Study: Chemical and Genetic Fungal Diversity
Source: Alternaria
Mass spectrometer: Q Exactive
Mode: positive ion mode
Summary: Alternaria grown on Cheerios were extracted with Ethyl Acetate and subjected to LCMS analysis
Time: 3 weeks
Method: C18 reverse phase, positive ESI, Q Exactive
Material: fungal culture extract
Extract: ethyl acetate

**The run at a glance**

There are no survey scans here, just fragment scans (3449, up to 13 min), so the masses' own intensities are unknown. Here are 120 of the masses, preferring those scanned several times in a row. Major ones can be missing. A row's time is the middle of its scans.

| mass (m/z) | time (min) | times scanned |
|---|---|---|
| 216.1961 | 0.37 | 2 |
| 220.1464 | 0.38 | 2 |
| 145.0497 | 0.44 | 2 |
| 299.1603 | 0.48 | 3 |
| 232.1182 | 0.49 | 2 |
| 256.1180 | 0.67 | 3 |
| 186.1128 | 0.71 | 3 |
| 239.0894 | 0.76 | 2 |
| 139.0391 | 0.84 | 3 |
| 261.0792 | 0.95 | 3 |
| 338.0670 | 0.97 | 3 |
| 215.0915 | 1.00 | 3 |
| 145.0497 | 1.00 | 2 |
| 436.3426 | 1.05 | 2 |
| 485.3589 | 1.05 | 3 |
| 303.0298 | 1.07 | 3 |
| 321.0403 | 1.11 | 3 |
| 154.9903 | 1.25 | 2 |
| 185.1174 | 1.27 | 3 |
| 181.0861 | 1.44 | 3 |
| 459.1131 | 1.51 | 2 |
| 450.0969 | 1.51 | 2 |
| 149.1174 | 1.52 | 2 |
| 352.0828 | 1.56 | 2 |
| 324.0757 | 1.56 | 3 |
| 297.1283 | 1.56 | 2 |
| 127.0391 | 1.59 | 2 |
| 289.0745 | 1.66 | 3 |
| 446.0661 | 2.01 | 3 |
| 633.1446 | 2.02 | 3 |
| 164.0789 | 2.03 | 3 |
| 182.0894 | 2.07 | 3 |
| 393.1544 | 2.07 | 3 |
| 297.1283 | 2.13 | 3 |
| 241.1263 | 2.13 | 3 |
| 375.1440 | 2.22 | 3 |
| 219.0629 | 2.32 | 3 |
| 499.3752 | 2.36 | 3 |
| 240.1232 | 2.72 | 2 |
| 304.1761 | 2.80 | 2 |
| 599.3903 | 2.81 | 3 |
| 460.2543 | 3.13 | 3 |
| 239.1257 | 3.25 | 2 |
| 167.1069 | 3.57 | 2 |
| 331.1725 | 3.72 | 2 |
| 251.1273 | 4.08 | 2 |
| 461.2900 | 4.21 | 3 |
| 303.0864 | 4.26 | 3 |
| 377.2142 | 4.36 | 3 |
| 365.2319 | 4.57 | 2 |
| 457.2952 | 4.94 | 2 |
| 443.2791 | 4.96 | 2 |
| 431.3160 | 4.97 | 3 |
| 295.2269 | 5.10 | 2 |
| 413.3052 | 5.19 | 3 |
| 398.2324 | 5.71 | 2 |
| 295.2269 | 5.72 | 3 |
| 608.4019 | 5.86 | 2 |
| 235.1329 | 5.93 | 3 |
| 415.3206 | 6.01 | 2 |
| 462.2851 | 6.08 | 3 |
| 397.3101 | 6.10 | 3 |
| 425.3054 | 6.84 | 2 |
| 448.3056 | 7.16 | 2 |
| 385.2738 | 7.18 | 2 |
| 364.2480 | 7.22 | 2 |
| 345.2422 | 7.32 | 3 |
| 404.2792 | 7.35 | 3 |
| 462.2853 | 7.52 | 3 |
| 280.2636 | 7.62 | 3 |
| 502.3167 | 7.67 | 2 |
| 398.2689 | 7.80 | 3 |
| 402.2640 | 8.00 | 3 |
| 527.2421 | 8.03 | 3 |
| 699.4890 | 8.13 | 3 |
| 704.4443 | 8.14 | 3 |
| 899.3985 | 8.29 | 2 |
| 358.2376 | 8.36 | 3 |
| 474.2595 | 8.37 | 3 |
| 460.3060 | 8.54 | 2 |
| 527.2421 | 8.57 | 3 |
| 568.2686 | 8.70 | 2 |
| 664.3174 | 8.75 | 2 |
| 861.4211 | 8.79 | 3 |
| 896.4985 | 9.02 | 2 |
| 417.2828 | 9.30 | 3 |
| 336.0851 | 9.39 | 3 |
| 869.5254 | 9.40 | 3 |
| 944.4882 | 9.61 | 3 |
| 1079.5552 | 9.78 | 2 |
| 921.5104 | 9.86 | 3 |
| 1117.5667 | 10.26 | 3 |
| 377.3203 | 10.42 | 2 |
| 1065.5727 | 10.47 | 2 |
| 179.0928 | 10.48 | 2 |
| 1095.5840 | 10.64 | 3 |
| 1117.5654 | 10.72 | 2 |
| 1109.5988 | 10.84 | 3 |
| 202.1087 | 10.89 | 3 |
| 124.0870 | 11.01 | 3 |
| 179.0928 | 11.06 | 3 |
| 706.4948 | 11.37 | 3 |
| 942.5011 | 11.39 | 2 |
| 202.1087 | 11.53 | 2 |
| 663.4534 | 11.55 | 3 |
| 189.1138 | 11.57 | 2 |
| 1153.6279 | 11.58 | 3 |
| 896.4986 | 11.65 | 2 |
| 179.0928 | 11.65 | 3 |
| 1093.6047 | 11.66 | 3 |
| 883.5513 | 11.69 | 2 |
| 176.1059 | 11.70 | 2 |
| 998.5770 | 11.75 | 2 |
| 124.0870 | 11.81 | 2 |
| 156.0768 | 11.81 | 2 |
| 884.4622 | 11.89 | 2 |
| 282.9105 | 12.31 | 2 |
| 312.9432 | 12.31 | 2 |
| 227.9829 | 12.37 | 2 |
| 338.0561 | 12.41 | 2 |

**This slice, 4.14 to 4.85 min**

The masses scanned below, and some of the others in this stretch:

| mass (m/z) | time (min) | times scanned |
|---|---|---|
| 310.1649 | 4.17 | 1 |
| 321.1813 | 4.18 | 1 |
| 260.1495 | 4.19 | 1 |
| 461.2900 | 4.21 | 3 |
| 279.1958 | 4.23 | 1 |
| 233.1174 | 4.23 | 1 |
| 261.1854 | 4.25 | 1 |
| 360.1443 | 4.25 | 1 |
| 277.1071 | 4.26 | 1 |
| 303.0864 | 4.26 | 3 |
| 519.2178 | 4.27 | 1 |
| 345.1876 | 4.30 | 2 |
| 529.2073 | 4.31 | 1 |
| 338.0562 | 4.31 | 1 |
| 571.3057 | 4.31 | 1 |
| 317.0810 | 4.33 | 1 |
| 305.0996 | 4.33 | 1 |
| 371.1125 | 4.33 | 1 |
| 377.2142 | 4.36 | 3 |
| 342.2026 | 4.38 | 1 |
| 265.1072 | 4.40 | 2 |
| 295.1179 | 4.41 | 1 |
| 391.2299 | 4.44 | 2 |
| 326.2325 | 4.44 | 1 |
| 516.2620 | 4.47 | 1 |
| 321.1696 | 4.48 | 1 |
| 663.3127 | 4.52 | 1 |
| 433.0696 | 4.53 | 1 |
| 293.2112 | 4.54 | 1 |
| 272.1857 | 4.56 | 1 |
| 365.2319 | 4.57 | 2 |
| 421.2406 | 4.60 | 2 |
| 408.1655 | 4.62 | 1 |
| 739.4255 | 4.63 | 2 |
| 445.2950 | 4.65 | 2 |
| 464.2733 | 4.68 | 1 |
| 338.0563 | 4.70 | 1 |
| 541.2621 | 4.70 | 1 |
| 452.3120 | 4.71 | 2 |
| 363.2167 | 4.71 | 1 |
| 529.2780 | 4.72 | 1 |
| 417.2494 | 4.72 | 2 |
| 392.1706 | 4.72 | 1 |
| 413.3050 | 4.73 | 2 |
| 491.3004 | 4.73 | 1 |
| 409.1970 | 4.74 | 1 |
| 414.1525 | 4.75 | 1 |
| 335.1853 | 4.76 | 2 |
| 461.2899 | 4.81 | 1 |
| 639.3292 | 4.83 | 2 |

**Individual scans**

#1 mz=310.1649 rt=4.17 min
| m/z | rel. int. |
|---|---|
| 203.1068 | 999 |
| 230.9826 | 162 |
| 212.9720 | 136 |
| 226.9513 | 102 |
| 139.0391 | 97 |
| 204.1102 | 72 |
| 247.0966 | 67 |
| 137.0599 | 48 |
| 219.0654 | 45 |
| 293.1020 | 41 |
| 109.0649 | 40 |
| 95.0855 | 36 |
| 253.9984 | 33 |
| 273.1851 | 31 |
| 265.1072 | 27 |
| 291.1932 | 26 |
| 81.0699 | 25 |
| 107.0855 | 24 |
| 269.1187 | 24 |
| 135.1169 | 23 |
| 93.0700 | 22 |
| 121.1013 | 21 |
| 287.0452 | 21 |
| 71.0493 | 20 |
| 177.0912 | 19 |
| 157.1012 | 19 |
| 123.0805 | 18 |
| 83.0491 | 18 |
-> Ion C16H24NO5+, likely [M+NH4]+ of C16H20O5; structure open.
Assigned peaks:
109.0649 C7H9O+
137.0599 C8H9O2+
139.0391 C7H7O3+
203.1068 C13H15O2+
247.0966 C14H15O4+

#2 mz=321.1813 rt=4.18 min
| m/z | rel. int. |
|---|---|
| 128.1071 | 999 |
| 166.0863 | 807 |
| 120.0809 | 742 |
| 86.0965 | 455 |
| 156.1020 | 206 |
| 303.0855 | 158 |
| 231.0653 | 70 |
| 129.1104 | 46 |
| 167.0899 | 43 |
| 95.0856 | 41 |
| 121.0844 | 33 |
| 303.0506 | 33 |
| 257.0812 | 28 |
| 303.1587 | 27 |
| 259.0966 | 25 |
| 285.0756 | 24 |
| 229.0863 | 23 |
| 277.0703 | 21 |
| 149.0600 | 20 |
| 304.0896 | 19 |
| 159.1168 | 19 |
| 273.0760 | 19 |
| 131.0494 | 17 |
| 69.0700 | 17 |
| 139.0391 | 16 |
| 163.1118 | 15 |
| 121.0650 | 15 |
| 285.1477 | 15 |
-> Ion C17H25N2O4+, likely [M+H]+ of C17H24N2O4; structure open. Class: Carboxylic acids and derivatives.
Structure candidates for C17H24N2O4 [M+H]+, most likely first:
CC(=O)NC(CC(C)C)C(=O)NC(Cc1ccccc1)C(=O)O: 0.20
CCC(C)C(NC(C)=O)C(=O)NC(Cc1ccccc1)C(=O)O (in silico): 0.16
not listed: 0.64
Assigned peaks:
86.0965 C5H12N+
95.0856 C7H11+
120.0809 C8H10N+
128.1071 C7H14NO+
156.1020 C8H14NO2+
166.0863 C9H12NO2+

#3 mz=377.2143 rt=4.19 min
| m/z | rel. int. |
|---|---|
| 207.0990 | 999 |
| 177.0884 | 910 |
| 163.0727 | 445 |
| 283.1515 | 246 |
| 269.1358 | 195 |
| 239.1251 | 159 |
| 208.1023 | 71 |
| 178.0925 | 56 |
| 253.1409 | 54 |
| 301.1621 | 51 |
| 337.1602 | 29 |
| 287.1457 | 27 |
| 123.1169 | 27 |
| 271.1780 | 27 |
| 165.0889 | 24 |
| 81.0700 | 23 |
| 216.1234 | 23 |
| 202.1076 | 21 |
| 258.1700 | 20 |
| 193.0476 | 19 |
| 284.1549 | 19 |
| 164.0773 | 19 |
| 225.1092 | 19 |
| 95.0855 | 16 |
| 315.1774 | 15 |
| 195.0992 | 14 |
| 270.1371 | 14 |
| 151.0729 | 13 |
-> Level 2: C14H28N6O6 | [M+H]+ | COCN(CO)c1nc(N(COC)COC)nc(N(COC)COC)n1.
Assigned peaks:
81.0700 C6H9+
95.0855 C7H11+
163.0727 C6H7N6+
177.0884 C7H9N6+
207.0990 C8H11N6O+
225.1092 C7H17N2O6+
283.1515 C11H19N6O3+
287.1457 C10H19N6O4+ (loss of C4H10O2)
301.1621 C11H21N6O4+ (loss of C3H8O2)

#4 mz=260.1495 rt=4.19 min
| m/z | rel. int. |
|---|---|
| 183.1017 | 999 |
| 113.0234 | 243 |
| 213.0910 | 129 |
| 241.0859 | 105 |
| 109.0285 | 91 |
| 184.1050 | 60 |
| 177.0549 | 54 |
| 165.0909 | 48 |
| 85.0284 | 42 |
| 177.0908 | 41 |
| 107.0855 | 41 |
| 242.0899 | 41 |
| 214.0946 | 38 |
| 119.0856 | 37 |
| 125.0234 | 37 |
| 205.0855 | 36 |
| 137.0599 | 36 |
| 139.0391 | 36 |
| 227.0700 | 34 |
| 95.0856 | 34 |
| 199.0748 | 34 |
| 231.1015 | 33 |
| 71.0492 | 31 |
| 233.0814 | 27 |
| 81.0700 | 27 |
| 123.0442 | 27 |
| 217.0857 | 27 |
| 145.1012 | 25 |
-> Ion C12H22NO5+, likely [M+NH4]+ of C12H18O5; structure open.
Assigned peaks:
85.0284 C4H5O2+
107.0855 C8H11+
109.0285 C6H5O2+
113.0234 C5H5O3+
165.0909 C10H13O2+
177.0908 C11H13O2+
183.1017 C10H15O3+ (loss of C2H7NO2)

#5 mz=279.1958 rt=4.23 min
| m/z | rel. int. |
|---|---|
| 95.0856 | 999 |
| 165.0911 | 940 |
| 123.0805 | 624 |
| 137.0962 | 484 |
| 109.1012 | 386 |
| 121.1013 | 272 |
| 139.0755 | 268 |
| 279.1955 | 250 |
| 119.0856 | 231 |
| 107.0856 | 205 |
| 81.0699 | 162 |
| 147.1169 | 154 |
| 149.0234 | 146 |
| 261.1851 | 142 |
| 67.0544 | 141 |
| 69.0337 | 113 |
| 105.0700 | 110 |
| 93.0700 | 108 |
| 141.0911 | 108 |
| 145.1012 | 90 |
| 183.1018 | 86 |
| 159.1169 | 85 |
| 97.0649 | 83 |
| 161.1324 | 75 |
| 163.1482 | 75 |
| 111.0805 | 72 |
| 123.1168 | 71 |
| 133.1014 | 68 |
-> Ion formula C17H27O3+; adduct and structure open.
Assigned peaks:
67.0544 C5H7+
69.0337 C4H5O+
81.0699 C6H9+
93.0700 C7H9+
95.0856 C7H11+
97.0649 C6H9O+
105.0700 C8H9+
107.0856 C8H11+
109.1012 C8H13+
111.0805 C7H11O+
119.0856 C9H11+
121.1013 C9H13+
123.0805 C8H11O+
123.1168 C9H15+
133.1014 C10H13+
137.0962 C9H13O+
139.0755 C8H11O2+
141.0911 C8H13O2+
145.1012 C11H13+
147.1169 C11H15+
159.1169 C12H15+
161.1324 C12H17+
163.1482 C12H19+
165.0911 C10H13O2+
183.1018 C10H15O3+ (loss of C7H12)
261.1851 C17H25O2+ (loss of H2O)
279.1955 C17H27O3+ precursor

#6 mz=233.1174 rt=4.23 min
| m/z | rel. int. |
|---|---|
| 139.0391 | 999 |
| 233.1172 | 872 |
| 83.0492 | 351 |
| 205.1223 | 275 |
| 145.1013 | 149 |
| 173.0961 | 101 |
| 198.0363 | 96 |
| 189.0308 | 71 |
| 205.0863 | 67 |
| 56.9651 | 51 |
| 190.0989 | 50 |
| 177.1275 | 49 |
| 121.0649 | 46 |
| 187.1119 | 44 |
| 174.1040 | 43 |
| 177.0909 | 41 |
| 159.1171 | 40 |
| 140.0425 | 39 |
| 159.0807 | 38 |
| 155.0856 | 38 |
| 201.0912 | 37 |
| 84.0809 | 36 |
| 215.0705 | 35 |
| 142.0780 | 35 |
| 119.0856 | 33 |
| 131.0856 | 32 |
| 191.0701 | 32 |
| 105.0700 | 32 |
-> Ion formula C14H17O3+; adduct and structure open.
Assigned peaks:
83.0492 C5H7O+
121.0649 C8H9O+
139.0391 C7H7O3+ (loss of C7H10)
145.1013 C11H13+ (loss of C3H4O3)
159.1171 C12H15+ (loss of C2H2O3)
173.0961 C12H13O+ (loss of C2H4O2)
177.0909 C11H13O2+ (loss of C3H4O)
177.1275 C12H17O+ (loss of C2O2)
187.1119 C13H15O+ (loss of CH2O2)
205.0863 C12H13O3+ (loss of C2H4)
205.1223 C13H17O2+ (loss of CO)
233.1172 C14H17O3+ precursor

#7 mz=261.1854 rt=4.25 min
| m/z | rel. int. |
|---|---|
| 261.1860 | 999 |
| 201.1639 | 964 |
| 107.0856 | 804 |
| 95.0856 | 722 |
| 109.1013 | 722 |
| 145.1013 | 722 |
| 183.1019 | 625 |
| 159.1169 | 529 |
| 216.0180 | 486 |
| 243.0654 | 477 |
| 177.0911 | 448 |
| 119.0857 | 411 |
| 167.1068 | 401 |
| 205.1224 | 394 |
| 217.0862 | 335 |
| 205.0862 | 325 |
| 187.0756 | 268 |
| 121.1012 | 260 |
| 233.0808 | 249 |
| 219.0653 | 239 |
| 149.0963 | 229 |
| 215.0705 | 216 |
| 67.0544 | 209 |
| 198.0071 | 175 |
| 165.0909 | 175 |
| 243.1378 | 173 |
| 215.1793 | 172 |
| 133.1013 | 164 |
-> Ion formula C17H25O2+; adduct and structure open.
Assigned peaks:
67.0544 C5H7+
95.0856 C7H11+
107.0856 C8H11+
109.1013 C8H13+
119.0857 C9H11+
121.1012 C9H13+
133.1013 C10H13+
145.1013 C11H13+
149.0963 C10H13O+
159.1169 C12H15+
165.0909 C10H13O2+ (loss of C7H12)
167.1068 C10H15O2+ (loss of C7H10)
177.0911 C11H13O2+ (loss of C6H12)
201.1639 C15H21+ (loss of C2H4O2)
205.1224 C13H17O2+ (loss of C4H8)
215.1793 C16H23+ (loss of CH2O2)
261.1860 C17H25O2+ precursor

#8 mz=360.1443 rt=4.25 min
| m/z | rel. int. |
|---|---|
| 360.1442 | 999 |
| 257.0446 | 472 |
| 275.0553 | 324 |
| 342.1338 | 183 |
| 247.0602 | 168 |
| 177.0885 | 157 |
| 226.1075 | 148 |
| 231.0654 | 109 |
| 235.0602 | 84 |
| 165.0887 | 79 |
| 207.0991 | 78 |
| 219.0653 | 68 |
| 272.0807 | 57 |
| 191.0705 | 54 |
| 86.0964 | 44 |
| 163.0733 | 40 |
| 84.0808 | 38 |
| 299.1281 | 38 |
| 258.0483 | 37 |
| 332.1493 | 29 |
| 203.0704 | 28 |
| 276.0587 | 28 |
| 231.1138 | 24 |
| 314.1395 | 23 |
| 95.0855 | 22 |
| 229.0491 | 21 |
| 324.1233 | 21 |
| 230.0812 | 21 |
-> Ion C19H22NO6+, likely [M+H]+ of C19H21NO6; structure open.
Assigned peaks:
84.0808 C5H10N+
86.0964 C5H12N+
95.0855 C7H11+
191.0705 C11H11O3+
203.0704 C12H11O3+
219.0653 C12H11O4+
226.1075 C11H16NO4+
229.0491 C13H9O4+
230.0812 C13H12NO3+
231.0654 C13H11O4+
235.0602 C12H11O5+
247.0602 C13H11O5+
257.0446 C14H9O5+
275.0553 C14H11O6+ (loss of C5H11N)
299.1281 C18H19O4+ (loss of CH3NO2)
314.1395 C18H20NO4+ (loss of CH2O2)
324.1233 C19H18NO4+ (loss of 2 H2O)
332.1493 C18H22NO5+ (loss of CO)
342.1338 C19H20NO5+ (loss of H2O)
360.1442 C19H22NO6+ precursor

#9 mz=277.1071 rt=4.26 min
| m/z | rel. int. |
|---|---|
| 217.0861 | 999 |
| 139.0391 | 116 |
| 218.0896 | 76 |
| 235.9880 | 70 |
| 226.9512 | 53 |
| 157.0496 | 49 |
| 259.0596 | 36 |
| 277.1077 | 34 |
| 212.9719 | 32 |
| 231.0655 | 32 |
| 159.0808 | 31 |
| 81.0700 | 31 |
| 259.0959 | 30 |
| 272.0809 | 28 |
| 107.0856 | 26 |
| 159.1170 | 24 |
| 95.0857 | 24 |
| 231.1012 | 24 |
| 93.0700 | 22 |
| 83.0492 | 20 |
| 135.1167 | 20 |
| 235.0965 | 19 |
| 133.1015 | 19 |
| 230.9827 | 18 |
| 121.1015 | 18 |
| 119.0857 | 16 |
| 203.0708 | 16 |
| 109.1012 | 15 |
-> Ion C15H17O5+, likely [M+H]+ of C15H16O5; structure open.
Assigned peaks:
139.0391 C7H7O3+
157.0496 C7H9O4+
217.0861 C13H13O3+ (loss of C2H4O2)
277.1077 C15H17O5+ precursor

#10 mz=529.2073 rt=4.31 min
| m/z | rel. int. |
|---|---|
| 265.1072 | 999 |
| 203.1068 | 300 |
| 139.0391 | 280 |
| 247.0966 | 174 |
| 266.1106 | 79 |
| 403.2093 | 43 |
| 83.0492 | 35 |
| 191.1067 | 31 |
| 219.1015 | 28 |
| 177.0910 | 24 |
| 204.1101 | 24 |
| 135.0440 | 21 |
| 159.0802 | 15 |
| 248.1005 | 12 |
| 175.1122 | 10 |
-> Ion formula C28H33O10+; adduct and structure open.
Assigned peaks:
139.0391 C7H7O3+
203.1068 C13H15O2+
247.0966 C14H15O4+
265.1072 C14H17O5+

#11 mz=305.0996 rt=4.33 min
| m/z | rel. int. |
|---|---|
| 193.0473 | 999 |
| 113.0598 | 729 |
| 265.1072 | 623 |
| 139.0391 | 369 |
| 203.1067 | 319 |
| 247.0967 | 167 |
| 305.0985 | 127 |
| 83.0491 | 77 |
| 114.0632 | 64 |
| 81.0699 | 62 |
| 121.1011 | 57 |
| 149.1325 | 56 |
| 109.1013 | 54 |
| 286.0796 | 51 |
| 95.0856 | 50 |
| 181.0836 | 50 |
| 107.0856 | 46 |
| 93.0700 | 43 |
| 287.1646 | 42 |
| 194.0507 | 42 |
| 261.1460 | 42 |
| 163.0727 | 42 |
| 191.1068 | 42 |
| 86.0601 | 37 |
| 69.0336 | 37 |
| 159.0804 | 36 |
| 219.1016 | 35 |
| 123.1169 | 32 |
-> Ion C14H18NaO6+, likely [M+Na]+ of C14H18O6; structure open.
Structure candidates for C14H18O6 [M+Na]+, most likely first:
CC1CC=CC(=O)OC(C)CC(O)C(=O)C=CC(=O)O1: 0.37
CC1CC(=O)C(=O)CCC(=O)OC(C)CC=CC(=O)O1: 0.14
not listed: 0.49
Assigned peaks:
81.0699 C6H9+
83.0491 C5H7O+
93.0700 C7H9+
95.0856 C7H11+
107.0856 C8H11+
109.1013 C8H13+
113.0598 C6H9O2+
121.1011 C9H13+
139.0391 C7H7O3+
149.1325 C11H17+
163.0727 C8H12NaO2+
181.0836 C8H14NaO3+
191.1068 C12H15O2+
193.0473 C8H10NaO4+
203.1067 C13H15O2+
247.0967 C14H15O4+
265.1072 C14H17O5+ (loss of HNaO)
305.0985 C14H18NaO6+ precursor

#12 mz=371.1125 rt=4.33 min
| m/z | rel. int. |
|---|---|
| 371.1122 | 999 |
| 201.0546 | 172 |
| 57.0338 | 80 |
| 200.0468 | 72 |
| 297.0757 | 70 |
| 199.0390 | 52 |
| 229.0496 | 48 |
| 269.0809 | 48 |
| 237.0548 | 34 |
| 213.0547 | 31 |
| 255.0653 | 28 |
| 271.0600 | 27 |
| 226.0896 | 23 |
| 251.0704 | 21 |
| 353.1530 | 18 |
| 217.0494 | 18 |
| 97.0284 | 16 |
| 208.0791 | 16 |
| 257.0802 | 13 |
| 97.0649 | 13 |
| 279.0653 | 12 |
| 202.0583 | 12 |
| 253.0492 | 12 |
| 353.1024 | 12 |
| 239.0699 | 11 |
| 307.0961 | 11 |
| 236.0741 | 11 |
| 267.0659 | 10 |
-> Ion formula C20H19O7+; adduct and structure open.
Assigned peaks:
57.0338 C3H5O+
97.0284 C5H5O2+
97.0649 C6H9O+
199.0390 C12H7O3+
200.0468 C12H8O3+•
201.0546 C12H9O3+
213.0547 C13H9O3+
217.0494 C12H9O4+
229.0496 C13H9O4+
237.0548 C15H9O3+
239.0699 C15H11O3+
251.0704 C16H11O3+
253.0492 C15H9O4+
255.0653 C15H11O4+
257.0802 C15H13O4+
267.0659 C16H11O4+
269.0809 C16H13O4+
271.0600 C15H11O5+
279.0653 C17H11O4+ (loss of C3H8O3)
297.0757 C17H13O5+ (loss of C3H6O2)
307.0961 C19H15O4+ (loss of CH2O2 + H2O)
353.1024 C20H17O6+ (loss of H2O)
371.1122 C20H19O7+ precursor

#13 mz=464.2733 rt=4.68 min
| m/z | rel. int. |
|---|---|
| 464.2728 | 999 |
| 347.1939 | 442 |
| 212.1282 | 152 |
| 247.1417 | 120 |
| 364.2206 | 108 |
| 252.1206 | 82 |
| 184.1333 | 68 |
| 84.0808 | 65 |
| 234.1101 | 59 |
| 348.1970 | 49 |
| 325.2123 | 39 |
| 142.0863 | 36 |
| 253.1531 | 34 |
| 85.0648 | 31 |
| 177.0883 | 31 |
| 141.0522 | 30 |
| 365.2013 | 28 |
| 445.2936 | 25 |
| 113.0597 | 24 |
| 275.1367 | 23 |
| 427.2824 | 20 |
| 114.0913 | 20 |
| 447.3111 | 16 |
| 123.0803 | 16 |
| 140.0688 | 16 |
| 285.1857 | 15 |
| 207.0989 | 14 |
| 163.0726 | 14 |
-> Ion C22H39N3NaO6+, likely [M+Na]+ of C22H39N3O6; structure open.
Assigned peaks:
84.0808 C5H10N+
85.0648 C5H9O+
113.0597 C6H9O2+
114.0913 C6H12NO+
141.0522 C5H10NaO3+
142.0863 C7H12NO2+
177.0883 C9H14NaO2+
184.1333 C10H18NO2+
212.1282 C11H18NO3+
234.1101 C11H17NNaO3+
247.1417 C12H20N2NaO2+
252.1206 C11H19NNaO4+
253.1531 C11H22N2NaO3+
275.1367 C13H20N2NaO3+
325.2123 C17H29N2O4+
347.1939 C17H28N2NaO4+
364.2206 C17H31N3NaO4+
464.2728 C22H39N3NaO6+ precursor

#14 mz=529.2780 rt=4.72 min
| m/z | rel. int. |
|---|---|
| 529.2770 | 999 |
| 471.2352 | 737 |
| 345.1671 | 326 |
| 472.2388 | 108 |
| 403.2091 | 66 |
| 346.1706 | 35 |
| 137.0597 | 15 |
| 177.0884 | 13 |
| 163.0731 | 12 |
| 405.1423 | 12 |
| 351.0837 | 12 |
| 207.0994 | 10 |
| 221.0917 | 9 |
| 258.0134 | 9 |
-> Ion C28H42NaO8+, likely [M+Na]+ of C28H42O8; structure open.
Assigned peaks:
345.1671 C18H26NaO5+
403.2091 C21H32NaO6+
471.2352 C25H36NaO7+ (loss of C3H6O)
529.2770 C28H42NaO8+ precursor

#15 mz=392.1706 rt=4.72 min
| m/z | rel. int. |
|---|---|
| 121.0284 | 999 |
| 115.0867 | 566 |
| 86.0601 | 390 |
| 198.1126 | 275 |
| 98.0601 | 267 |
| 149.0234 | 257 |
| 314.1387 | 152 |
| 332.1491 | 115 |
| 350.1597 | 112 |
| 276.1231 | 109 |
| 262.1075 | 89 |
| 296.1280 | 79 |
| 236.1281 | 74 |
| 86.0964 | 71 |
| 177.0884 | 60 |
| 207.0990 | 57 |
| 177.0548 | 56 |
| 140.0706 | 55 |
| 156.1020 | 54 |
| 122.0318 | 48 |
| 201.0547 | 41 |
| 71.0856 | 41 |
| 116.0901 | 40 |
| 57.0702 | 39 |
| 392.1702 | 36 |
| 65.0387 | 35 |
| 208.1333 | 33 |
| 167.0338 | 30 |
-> Ion C20H26NO7+, likely [M+H]+ of C20H25NO7; structure open.
Assigned peaks:
71.0856 C5H11+
86.0601 C4H8NO+
86.0964 C5H12N+
98.0601 C5H8NO+
121.0284 C7H5O2+
140.0706 C7H10NO2+
149.0234 C8H5O3+
156.1020 C8H14NO2+
177.0548 C10H9O3+
198.1126 C10H16NO3+
201.0547 C12H9O3+
236.1281 C13H18NO3+
262.1075 C14H16NO4+
276.1231 C15H18NO4+
296.1280 C18H18NO3+
314.1387 C18H20NO4+ (loss of C2H6O3)
332.1491 C18H22NO5+ (loss of C2H4O2)
350.1597 C18H24NO6+ (loss of C2H2O)
392.1702 C20H26NO7+ precursor

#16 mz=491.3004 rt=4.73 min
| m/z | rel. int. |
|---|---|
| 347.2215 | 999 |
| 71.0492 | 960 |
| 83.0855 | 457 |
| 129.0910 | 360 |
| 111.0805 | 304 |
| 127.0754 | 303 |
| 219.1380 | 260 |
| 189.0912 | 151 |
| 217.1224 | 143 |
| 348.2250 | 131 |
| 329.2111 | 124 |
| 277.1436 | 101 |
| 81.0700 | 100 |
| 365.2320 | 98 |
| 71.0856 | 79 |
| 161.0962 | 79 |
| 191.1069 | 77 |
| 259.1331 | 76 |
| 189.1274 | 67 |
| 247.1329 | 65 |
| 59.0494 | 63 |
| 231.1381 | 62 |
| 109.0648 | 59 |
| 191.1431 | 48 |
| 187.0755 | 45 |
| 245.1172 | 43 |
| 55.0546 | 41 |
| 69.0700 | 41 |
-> Best ion formula, uncertain: C28H43O7+.
Assigned peaks:
55.0546 C4H7+
59.0494 C3H7O+
69.0700 C5H9+
71.0492 C4H7O+
71.0856 C5H11+
81.0700 C6H9+
83.0855 C6H11+
109.0648 C7H9O+
111.0805 C7H11O+
127.0754 C7H11O2+
129.0910 C7H13O2+
161.0962 C11H13O+
187.0755 C12H11O2+
189.0912 C12H13O2+
189.1274 C13H17O+
191.1069 C12H15O2+
191.1431 C13H19O+
217.1224 C14H17O2+
219.1380 C14H19O2+
231.1381 C15H19O2+
245.1172 C15H17O3+
247.1329 C15H19O3+
259.1331 C16H19O3+
277.1436 C16H21O4+
329.2111 C21H29O3+
347.2215 C21H31O4+
365.2320 C21H33O5+

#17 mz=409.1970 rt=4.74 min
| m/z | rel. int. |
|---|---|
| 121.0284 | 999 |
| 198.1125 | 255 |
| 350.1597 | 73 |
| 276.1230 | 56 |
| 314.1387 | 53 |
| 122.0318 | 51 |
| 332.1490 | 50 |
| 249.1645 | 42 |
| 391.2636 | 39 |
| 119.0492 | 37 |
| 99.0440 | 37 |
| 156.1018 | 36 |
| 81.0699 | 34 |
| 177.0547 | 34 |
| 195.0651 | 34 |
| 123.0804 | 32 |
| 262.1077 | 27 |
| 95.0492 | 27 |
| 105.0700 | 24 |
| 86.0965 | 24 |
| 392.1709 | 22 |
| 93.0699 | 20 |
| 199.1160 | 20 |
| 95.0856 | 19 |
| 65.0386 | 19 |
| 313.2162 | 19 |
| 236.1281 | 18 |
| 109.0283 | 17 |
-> Appears at about the same time as scan 15, and together they fit one molecule, C20H25NO7, as [M+H]+ there and [M+NH4]+ here. So this ion is probably C20H29N2O7+.
Assigned peaks:
121.0284 C7H5O2+
198.1125 C10H16NO3+
249.1645 C19H21+
276.1230 C15H18NO4+
314.1387 C18H20NO4+
332.1490 C18H22NO5+ (loss of C2H7NO2)
350.1597 C18H24NO6+ (loss of C2H5NO)

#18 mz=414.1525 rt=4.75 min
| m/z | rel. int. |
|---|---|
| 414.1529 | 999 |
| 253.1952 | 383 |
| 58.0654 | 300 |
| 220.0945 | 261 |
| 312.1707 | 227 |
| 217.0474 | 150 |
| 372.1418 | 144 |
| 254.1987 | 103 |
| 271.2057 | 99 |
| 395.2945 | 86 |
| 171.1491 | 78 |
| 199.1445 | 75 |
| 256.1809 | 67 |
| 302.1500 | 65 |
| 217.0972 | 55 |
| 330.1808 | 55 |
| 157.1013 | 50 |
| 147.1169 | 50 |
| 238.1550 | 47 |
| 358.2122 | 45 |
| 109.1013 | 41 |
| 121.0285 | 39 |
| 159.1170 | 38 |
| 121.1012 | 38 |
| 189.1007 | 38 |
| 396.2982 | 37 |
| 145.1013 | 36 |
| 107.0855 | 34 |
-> Elutes with scan 15, and the two masses fit one molecule, C20H25NO7, as [M+H]+ there and [M+Na]+ here. Without that clue: Neutral losses: C2H2O to 372.1418. Small ions: 171.1491 C9H19N2O+, 159.1170 C12H15+, 157.1013 C12H13+, 147.1169 C11H15+, 145.1013 C11H13+, 121.1012 C9H13+, 109.1013 C8H13+, 107.0855 C8H11+, 58.0654 C3H8N+. No confident formula. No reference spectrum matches.

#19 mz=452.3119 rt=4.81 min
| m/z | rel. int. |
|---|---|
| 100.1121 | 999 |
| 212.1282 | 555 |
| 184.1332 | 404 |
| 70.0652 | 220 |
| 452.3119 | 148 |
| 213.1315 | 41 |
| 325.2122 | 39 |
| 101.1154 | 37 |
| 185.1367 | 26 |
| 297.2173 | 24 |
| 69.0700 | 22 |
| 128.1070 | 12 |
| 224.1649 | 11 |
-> Ion C24H42N3O5+, likely [M+H]+ of C24H41N3O5; structure open. Class: Peptidomimetics.
Assigned peaks:
70.0652 C4H8N+
100.1121 C6H14N+
184.1332 C10H18NO2+
212.1282 C11H18NO3+
452.3119 C24H42N3O5+ precursor

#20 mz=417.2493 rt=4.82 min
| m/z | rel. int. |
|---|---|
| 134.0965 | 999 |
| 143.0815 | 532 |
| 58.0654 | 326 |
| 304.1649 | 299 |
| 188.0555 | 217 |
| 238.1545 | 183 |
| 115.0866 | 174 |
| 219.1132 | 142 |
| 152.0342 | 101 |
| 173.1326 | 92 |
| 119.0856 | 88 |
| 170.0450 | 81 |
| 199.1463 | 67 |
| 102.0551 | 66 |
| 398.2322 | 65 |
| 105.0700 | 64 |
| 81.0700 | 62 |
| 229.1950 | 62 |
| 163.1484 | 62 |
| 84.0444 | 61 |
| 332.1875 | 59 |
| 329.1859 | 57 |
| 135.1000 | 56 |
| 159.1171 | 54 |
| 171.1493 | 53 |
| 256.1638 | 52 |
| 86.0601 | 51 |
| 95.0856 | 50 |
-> Ion C22H33N4O4+, likely [M+H]+ of C22H32N4O4; structure open. Class: Carboxylic acids and derivatives.
Structure candidates for C22H32N4O4 [M+H]+, most likely first:
CC(C)CC1N=C(O)C(C)N(C)C(=O)CN=C(O)C(Cc2ccccc2)N(C)C1=O: 0.14
CC(C)CC1NC(=O)C(Cc2ccccc2)N(C)C(=O)CNC(=O)C(C)N(C)C1=O (in silico): 0.03
not listed: 0.83
Assigned peaks:
58.0654 C3H8N+
81.0700 C6H9+
84.0444 C4H6NO+
86.0601 C4H8NO+
95.0856 C7H11+
102.0551 C4H8NO2+
105.0700 C8H9+
115.0866 C5H11N2O+
119.0856 C9H11+
134.0965 C9H12N+
143.0815 C6H11N2O2+
152.0342 C7H6NO3+
159.1171 C12H15+
163.1484 C12H19+
170.0450 C7H8NO4+
171.1493 C9H19N2O+
173.1326 C13H17+
219.1132 C12H15N2O2+
229.1950 C17H25+
238.1545 C12H20N3O2+
304.1649 C16H22N3O3+
329.1859 C19H25N2O3+ (loss of C3H8N2O)

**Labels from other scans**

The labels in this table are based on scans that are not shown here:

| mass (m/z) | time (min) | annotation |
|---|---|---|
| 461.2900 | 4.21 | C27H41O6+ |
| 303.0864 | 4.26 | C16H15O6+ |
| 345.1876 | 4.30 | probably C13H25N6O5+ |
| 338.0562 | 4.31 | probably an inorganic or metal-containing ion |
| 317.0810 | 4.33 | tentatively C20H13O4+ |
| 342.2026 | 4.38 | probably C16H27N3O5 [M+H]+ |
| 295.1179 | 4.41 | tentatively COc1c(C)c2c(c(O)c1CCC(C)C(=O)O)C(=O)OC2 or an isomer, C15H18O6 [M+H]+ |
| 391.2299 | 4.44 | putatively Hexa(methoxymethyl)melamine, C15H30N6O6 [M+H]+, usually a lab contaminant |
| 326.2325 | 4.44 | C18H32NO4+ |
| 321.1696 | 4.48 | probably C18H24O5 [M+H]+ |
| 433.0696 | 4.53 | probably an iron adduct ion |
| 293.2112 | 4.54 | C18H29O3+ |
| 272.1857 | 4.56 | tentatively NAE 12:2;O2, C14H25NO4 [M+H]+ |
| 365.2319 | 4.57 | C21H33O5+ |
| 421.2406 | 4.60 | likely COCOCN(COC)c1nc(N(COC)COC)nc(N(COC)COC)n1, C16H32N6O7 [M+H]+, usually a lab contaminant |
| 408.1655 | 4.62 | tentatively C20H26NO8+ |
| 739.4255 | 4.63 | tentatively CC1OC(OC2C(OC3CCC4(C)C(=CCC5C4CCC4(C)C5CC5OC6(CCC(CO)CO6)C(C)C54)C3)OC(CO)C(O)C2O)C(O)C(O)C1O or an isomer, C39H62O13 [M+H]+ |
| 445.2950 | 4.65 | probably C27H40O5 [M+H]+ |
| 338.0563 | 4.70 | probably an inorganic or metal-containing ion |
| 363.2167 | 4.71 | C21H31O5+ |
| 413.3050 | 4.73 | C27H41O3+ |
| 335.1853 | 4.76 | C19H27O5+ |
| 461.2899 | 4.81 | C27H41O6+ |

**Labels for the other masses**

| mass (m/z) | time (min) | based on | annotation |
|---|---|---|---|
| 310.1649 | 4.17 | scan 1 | probably C16H20O5 [M+NH4]+ |
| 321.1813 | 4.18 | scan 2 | probably C17H24N2O4 [M+H]+ |
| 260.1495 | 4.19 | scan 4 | probably C12H18O5 [M+NH4]+ |
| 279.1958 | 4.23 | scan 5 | C17H27O3+ |
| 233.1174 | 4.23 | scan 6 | C14H17O3+ |
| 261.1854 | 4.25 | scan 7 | C17H25O2+ |
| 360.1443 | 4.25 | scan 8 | probably C19H21NO6 [M+H]+ |
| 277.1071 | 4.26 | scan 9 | probably C15H16O5 [M+H]+ |
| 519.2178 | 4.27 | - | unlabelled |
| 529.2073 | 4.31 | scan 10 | C28H33O10+ |
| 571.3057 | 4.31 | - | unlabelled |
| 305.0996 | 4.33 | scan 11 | probably C14H18O6 [M+Na]+ |
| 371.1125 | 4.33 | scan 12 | C20H19O7+ |
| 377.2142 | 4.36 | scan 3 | putatively COCN(CO)c1nc(N(COC)COC)nc(N(COC)COC)n1, C14H28N6O6 [M+H]+, usually a lab contaminant |
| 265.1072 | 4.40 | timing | probably [M+H-H2O]+ of the molecule that gives 305.0996 (C14H18O6) |
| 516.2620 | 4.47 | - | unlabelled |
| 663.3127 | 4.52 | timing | probably [2M+Na]+ of the molecule that gives 321.1696 (C18H24O5) |
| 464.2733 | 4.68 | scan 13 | probably C22H39N3O6 [M+Na]+ |
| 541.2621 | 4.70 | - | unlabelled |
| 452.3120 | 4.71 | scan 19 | probably C24H41N3O5 [M+H]+ |
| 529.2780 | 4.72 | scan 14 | probably C28H42O8 [M+Na]+ |
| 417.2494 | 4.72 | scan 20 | probably C22H32N4O4 [M+H]+ |
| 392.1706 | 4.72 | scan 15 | probably C20H25NO7 [M+H]+ |
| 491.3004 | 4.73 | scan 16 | tentatively C28H43O7+ |
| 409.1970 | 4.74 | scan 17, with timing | probably [M+NH4]+ of the molecule that gives 392.1706 (C20H25NO7) |
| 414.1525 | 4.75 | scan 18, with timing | probably [M+Na]+ of the molecule that gives 392.1706 (C20H25NO7) |
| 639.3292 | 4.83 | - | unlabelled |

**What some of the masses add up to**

- At 4.33 min, 2 masses probably come from one molecule, C14H18O6: 305.0996 [M+Na]+ and 265.1072 [M+H-H2O]+.
- At 4.48 min, 2 masses probably come from one molecule, C18H24O5: 321.1696 [M+H]+ and 663.3127 [2M+Na]+.
- At 4.72 min, 3 masses probably come from one molecule, C20H25NO7: 392.1706 [M+H]+, 414.1525 [M+Na]+ and 409.1970 [M+NH4]+.